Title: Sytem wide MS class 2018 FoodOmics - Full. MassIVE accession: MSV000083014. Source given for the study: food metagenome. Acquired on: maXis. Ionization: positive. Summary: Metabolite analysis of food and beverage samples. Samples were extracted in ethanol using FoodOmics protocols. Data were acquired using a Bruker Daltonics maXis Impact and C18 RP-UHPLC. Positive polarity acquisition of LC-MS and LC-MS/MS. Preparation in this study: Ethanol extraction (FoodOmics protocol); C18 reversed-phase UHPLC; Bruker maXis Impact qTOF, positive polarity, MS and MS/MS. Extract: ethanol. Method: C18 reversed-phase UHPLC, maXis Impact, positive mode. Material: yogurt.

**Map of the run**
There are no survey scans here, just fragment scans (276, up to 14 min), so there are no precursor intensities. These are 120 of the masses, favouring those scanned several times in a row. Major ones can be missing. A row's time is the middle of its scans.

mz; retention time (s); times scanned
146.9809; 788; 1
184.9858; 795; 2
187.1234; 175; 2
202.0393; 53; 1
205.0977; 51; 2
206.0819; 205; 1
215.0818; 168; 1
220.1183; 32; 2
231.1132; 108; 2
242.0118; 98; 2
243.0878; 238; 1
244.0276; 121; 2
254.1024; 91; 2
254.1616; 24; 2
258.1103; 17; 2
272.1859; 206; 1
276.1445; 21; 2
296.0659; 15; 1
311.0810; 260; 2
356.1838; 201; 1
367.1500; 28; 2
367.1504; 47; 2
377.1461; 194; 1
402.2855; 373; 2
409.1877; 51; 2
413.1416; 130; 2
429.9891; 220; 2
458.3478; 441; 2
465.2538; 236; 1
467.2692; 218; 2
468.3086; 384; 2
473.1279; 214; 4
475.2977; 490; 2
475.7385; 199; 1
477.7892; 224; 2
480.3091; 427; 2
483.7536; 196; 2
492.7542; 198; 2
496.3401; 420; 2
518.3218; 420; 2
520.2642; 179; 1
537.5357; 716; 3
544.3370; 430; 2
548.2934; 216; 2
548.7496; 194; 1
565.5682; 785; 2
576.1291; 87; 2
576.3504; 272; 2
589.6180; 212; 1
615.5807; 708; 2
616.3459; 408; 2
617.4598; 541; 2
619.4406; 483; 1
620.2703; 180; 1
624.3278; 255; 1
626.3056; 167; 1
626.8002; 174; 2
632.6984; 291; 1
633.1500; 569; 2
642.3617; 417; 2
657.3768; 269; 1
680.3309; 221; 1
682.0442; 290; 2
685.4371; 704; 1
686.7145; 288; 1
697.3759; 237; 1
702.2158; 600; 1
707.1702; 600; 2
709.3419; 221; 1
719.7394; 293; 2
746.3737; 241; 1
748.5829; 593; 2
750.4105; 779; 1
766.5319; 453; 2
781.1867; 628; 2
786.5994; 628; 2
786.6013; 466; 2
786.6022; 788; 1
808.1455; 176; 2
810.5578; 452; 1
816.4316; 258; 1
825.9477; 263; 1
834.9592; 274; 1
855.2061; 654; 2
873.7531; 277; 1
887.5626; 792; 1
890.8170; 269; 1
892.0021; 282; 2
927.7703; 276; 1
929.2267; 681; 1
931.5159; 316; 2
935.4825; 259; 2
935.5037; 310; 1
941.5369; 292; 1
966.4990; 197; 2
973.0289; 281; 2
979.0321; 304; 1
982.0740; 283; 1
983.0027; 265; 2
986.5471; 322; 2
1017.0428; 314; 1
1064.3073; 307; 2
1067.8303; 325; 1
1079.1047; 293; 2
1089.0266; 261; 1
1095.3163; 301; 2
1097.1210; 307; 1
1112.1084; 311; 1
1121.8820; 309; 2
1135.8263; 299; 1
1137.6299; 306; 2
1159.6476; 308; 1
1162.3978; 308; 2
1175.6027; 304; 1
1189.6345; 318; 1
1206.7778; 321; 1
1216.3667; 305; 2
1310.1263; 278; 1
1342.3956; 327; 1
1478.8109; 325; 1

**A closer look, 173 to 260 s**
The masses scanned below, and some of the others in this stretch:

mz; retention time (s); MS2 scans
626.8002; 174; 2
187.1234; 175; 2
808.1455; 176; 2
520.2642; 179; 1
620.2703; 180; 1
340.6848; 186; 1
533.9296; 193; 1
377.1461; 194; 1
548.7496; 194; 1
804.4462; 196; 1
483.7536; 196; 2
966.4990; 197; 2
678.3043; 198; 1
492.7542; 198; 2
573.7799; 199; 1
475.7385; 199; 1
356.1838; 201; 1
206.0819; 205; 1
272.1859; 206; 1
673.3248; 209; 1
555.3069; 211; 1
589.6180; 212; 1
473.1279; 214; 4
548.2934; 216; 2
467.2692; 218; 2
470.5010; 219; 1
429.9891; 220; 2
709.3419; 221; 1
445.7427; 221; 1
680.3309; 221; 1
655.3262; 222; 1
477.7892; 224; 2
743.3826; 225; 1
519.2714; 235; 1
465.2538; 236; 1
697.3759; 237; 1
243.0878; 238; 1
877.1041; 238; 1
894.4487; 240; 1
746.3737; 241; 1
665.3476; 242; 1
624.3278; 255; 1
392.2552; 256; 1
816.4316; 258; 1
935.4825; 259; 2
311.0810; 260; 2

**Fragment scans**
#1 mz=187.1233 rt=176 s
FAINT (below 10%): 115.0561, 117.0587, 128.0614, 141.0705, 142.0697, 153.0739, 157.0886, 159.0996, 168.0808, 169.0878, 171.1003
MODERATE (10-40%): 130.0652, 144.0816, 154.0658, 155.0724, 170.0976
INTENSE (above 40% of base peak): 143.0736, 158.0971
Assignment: Tentatively Tetrahydroharman, CC1NCCc2c1[nH]c1ccccc21 (C12H14N2, [M+H]+). (p = 0.63).
Chance of each structure for C12H14N2 [M+H]+: Tetrahydroharman, CC1NCCc2c1[nH]c1ccccc21: 0.63; 1-methyl-2,3,4,5-tetrahydro-1H-pyrido[4,3-b]indole, CC1NCCc2[nH]c3ccccc3c21: 0.06; other: 0.31
Peak formulas, by exact mass: m/z 130.0652 C9H8N+ (C3H7N lost); m/z 143.0736 C10H9N+•; m/z 144.0816 C10H10N+ (C2H5N lost); m/z 158.0971 C11H12N+ (CH3N lost); m/z 170.0976 C12H12N+ (NH3 lost)

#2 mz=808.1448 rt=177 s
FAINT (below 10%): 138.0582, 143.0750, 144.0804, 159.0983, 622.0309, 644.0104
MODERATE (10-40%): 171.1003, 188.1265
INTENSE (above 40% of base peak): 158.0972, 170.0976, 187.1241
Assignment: Small ions: 170.0976 C12H12N+, 158.0972 C11H12N+.

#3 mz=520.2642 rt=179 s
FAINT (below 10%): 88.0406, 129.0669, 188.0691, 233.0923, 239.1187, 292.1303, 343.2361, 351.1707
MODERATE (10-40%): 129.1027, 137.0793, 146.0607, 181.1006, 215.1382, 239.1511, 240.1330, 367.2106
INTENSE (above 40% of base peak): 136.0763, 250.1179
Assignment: Small ions: 136.0763 C8H10NO+, 129.1027 C6H13N2O+, 129.0669 C5H9N2O2+.

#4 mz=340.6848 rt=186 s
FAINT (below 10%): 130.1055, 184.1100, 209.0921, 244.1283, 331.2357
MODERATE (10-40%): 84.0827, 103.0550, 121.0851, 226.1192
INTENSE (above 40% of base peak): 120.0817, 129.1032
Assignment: Small ions: 129.1032 C6H13N2O+, 120.0817 C8H10N+, 103.0550 C8H7+.

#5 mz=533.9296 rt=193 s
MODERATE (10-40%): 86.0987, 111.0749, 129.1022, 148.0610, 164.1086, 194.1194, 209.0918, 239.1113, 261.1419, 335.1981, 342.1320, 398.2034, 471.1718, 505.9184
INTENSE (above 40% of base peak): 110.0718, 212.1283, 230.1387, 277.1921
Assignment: Small ions: 110.0718 C5H8N3+.

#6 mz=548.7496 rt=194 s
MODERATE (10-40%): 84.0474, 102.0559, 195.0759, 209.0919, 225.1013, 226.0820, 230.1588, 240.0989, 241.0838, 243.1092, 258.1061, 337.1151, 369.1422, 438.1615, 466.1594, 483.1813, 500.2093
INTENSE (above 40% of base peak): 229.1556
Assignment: Small ions: 102.0559 C4H8NO2+.

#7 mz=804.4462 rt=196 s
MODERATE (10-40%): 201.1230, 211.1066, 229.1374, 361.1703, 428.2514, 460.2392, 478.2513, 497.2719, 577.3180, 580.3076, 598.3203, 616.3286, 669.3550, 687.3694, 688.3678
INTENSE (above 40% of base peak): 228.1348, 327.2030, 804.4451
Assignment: Ion C34H62N9O13+, likely [M+H]+ of C34H61N9O13; structure open. (p = 0.82).
Chance of each structure for C34H61N9O13 [M+H]+: CC(NC(=O)C(NC(=O)C(CO)NC(=O)C(NC(=O)C(NC(=O)C(CCC(N)=O)NC(=O)C(N)C(C)C)C(C)C)C(C)O)C(C)O)C(=O)NC(C(=O)O)C(C)C (in silico): 0.13; other: 0.87
Peak formulas, by exact mass: m/z 228.1348 C10H18N3O3+; m/z 577.3180 C19H45N8O12+; m/z 580.3076 C21H42N9O10+; m/z 616.3286 C21H46N9O12+ (C13H16O lost); m/z 669.3550 C26H51N7O13+•; m/z 687.3694 C29H51N8O11+ (C5H11NO2 lost); m/z 804.4451 precursor

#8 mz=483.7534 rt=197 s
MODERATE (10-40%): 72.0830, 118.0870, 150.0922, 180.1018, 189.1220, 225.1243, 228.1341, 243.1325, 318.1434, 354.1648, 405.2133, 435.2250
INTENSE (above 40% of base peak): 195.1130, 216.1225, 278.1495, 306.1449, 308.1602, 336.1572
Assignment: Small ions: 150.0922 C9H12NO+, 118.0870 C5H12NO2+.

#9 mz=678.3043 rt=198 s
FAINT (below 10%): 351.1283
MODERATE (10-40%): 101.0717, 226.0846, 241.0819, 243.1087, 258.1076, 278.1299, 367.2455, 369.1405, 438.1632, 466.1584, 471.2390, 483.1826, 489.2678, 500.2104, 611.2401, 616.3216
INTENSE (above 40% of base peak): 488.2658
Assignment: Small ions: 101.0717 C4H9N2O+.

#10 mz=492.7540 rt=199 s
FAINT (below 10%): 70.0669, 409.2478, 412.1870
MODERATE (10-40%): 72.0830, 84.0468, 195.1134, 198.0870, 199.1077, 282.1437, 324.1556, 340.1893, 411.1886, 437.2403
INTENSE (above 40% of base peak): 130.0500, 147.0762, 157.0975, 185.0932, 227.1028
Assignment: Small ions: 157.0975 C7H13N2O2+, 130.0500 C5H8NO3+.

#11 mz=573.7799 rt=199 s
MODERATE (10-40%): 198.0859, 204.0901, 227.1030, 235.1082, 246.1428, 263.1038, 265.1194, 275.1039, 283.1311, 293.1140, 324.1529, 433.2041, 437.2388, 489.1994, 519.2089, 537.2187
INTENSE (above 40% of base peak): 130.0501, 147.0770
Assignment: Small ions: 147.0770 C5H11N2O3+, 130.0501 C5H8NO3+.

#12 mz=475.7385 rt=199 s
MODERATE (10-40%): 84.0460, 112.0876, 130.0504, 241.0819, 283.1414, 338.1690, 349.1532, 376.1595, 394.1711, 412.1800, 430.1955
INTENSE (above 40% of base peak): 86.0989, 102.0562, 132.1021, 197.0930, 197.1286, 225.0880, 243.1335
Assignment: Small ions: 130.0504 C5H8NO3+, 112.0876 C5H10N3+.

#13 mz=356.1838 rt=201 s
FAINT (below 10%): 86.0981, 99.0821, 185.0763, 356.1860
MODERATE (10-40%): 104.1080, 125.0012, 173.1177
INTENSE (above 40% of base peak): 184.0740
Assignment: Probably LPC 6:0, C14H30NO7P, as [M+H]+. (p = 0.75).
Peak formulas, by exact mass: m/z 104.1080 C5H14NO+; m/z 125.0012 C2H6O4P+; m/z 173.1177 C9H17O3+ (C5H14NO4P lost); m/z 184.0740 C5H15NO4P+ (C9H16O3 lost); m/z 356.1860 precursor

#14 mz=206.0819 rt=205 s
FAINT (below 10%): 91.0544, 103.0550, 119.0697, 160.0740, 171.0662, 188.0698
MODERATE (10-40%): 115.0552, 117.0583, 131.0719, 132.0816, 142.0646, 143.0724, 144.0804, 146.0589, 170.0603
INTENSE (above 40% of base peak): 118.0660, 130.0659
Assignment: C11H11NO3, seen as [M+H]+. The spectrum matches Indolelactic acid, O=C(O)C(O)Cc1c[nH]c2ccccc12 (MSI level 2). Compound class: Organoheterocyclic compounds / Indoles and derivatives.
Peak formulas, by exact mass: m/z 91.0544 C7H7+ (C4H5NO3 lost); m/z 103.0550 C8H7+ (C3H5NO3 lost); m/z 115.0552 C9H7+ (C2H5NO3 lost); m/z 117.0583 C8H7N+•; m/z 118.0660 C8H8N+ from *c1c[nH]c2ccccc12; m/z 130.0659 C9H8N+ indolylmethyl (quinolinium); m/z 132.0816 C9H10N+ from *Cc1c[nH]c2ccccc12; m/z 170.0603 C11H8NO+ (2 H2O lost)

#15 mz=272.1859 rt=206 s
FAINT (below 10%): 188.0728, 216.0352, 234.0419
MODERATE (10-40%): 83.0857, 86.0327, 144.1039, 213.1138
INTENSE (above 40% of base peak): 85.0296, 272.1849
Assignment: Lipid: CAR 7:1 (C14H25NO4, [M+H]+).
Peak formulas, by exact mass: m/z 83.0857 C6H11+ (C8H15NO4 lost); m/z 85.0296 C4H5O2+ (C10H21NO2 lost); m/z 213.1138 C11H17O4+ (C3H9N lost); m/z 272.1849 precursor

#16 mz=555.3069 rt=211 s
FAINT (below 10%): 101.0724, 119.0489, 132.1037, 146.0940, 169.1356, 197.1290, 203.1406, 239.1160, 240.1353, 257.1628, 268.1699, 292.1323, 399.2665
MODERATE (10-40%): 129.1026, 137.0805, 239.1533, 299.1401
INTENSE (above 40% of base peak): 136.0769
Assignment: Small ions: 136.0769 C8H10NO+, 129.1026 C6H13N2O+.

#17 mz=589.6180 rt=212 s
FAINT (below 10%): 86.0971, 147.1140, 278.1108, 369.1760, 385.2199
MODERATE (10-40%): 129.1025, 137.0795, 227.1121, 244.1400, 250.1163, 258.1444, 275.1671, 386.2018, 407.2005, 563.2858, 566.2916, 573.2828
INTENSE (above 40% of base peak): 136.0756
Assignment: Small ions: 147.1140 C6H15N2O2+, 129.1025 C6H13N2O+, 86.0971 C5H12N+.

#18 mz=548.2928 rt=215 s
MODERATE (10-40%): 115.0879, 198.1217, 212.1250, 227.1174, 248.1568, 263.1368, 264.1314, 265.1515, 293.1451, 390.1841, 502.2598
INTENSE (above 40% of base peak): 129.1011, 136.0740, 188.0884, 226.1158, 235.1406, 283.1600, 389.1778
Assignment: Ion formula C23H42N5O10+; adduct and structure open. This scan alone may not settle the call. (p = 0.95).
Peak formulas, by exact mass: m/z 115.0879 C5H11N2O+; m/z 212.1250 C6H18N3O5+; m/z 226.1158 C5H16N5O5+; m/z 235.1406 C8H19N4O4+; m/z 248.1568 C19H20+•; m/z 263.1368 C9H19N4O5+; m/z 264.1314 C8H18N5O5+; m/z 265.1515 C9H21N4O5+

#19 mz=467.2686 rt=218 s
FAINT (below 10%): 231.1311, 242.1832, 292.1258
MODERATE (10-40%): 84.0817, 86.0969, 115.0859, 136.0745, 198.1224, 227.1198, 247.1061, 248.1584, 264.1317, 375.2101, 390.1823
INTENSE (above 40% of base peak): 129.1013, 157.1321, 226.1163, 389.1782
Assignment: Small ions: 86.0969 C5H12N+, 84.0817 C5H10N+.

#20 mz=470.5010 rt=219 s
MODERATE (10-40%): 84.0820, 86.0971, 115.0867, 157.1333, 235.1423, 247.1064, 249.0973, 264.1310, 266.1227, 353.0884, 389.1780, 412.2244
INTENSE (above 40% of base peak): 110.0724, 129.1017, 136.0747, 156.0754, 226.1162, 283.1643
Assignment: Small ions: 115.0867 C5H11N2O+, 86.0971 C5H12N+.

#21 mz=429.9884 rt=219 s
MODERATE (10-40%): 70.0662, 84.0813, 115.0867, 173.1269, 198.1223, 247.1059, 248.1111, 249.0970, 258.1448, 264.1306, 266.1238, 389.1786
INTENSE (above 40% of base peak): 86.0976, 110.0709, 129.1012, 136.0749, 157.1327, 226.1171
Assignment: Small ions: 115.0867 C5H11N2O+, 84.0813 C5H10N+.

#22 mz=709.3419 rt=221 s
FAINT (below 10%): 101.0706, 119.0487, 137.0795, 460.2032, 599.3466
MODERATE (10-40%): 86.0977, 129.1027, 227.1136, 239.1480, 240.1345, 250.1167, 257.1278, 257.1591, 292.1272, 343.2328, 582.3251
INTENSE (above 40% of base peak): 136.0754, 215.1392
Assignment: Small ions: 129.1027 C6H13N2O+.

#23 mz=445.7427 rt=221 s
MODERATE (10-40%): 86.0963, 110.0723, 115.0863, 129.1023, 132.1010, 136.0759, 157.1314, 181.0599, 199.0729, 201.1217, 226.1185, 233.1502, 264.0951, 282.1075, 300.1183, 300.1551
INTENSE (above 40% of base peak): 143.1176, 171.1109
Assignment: Small ions: 86.0963 C5H12N+.

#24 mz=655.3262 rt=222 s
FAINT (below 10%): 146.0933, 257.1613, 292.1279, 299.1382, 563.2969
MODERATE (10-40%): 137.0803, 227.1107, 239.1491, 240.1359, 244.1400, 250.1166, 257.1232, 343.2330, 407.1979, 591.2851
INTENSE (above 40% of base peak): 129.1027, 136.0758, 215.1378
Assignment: Small ions: 146.0933 C5H12N3O2+, 129.1027 C6H13N2O+.

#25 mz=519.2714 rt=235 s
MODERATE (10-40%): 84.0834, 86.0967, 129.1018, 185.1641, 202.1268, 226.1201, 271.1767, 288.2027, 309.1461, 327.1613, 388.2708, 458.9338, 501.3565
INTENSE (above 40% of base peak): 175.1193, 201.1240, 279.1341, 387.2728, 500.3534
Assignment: Small ions: 86.0967 C5H12N+.

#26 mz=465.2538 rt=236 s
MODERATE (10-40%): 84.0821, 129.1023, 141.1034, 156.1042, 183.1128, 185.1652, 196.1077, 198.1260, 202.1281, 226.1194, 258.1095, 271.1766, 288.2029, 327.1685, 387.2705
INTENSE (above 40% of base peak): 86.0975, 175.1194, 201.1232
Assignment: Small ions: 141.1034 C7H13N2O+.

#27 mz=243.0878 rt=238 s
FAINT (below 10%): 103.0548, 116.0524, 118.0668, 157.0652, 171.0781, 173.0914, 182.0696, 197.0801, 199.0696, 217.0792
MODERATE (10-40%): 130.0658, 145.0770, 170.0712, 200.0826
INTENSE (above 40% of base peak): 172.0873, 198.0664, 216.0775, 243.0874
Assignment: [M+H]+ of lumichrome (C12H10N4O2); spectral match. Cc1cc2nc3[nH]c(=O)[nH]c(=O)c3nc2cc1C.
Peak formulas, by exact mass: m/z 103.0548 C8H7+ (C4H4N4O2 lost); m/z 130.0658 C9H8N+ (C3H3N3O2 lost); m/z 145.0770 C9H9N2+ (C3H2N2O2 lost); m/z 170.0712 C10H8N3+ (C2H3NO2 lost); m/z 172.0873 C10H10N3+ (C2HNO2 lost); m/z 198.0664 C11H8N3O+ (CH3NO lost); m/z 200.0826 C11H10N3O+ (HNCO lost); m/z 216.0775 C11H10N3O2+ (HCN lost); m/z 243.0874 precursor

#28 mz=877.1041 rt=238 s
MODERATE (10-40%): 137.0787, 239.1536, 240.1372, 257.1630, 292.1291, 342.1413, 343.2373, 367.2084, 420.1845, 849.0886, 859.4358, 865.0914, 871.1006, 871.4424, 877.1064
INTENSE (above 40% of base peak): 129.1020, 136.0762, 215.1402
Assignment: Small ions: 136.0762 C8H10NO+.

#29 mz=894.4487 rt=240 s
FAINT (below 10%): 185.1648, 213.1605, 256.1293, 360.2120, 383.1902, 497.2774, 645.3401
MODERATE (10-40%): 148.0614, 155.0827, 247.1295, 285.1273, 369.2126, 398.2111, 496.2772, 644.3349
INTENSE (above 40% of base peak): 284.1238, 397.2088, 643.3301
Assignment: Small ions: 155.0827 C7H11N2O2+.

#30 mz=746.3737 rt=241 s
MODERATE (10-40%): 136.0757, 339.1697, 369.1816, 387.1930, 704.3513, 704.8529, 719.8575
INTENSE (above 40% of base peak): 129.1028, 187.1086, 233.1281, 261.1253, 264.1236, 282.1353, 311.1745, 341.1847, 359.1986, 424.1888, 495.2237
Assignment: Small ions: 129.1028 C6H13N2O+.

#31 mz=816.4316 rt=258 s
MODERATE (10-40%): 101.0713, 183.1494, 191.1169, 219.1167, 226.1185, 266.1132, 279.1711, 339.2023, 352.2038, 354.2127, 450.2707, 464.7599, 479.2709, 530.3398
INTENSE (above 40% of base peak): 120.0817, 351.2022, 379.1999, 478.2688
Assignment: Small ions: 120.0817 C8H10N+, 101.0713 C4H9N2O+.

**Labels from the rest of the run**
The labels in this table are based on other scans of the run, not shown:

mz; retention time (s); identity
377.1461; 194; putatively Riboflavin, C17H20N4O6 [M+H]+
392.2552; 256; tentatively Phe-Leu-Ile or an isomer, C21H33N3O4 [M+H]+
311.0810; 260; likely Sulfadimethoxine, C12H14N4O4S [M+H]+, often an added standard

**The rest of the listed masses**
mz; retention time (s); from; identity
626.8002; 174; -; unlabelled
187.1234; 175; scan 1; tentatively Tetrahydroharman, C12H14N2 [M+H]+
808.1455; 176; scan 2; unlabelled
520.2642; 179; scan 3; unlabelled
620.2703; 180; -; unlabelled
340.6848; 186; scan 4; unlabelled
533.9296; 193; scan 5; unlabelled
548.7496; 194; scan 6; unlabelled
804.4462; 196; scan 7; probably C34H61N9O13 [M+H]+
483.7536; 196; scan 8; unlabelled
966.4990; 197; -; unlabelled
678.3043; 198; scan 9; unlabelled
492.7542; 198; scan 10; unlabelled
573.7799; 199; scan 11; unlabelled
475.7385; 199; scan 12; unlabelled
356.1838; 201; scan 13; likely LPC 6:0, C14H30NO7P [M+H]+
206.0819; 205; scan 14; putatively Indolelactic acid, C11H11NO3 [M+H]+
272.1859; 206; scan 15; CAR 7:1, C14H25NO4 [M+H]+
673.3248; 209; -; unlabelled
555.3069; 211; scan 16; unlabelled
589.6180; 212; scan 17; unlabelled
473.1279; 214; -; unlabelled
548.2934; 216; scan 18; probably C23H42N5O10+
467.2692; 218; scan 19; unlabelled
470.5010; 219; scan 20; unlabelled
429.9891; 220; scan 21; unlabelled
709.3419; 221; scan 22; unlabelled
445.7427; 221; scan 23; unlabelled
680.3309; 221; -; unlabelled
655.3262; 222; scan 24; unlabelled
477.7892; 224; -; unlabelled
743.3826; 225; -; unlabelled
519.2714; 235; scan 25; unlabelled
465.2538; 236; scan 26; unlabelled
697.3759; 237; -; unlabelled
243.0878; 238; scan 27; putatively lumichrome, C12H10N4O2 [M+H]+
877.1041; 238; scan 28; unlabelled
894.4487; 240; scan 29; unlabelled
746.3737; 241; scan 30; unlabelled
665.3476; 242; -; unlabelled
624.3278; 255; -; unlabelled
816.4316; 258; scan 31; unlabelled
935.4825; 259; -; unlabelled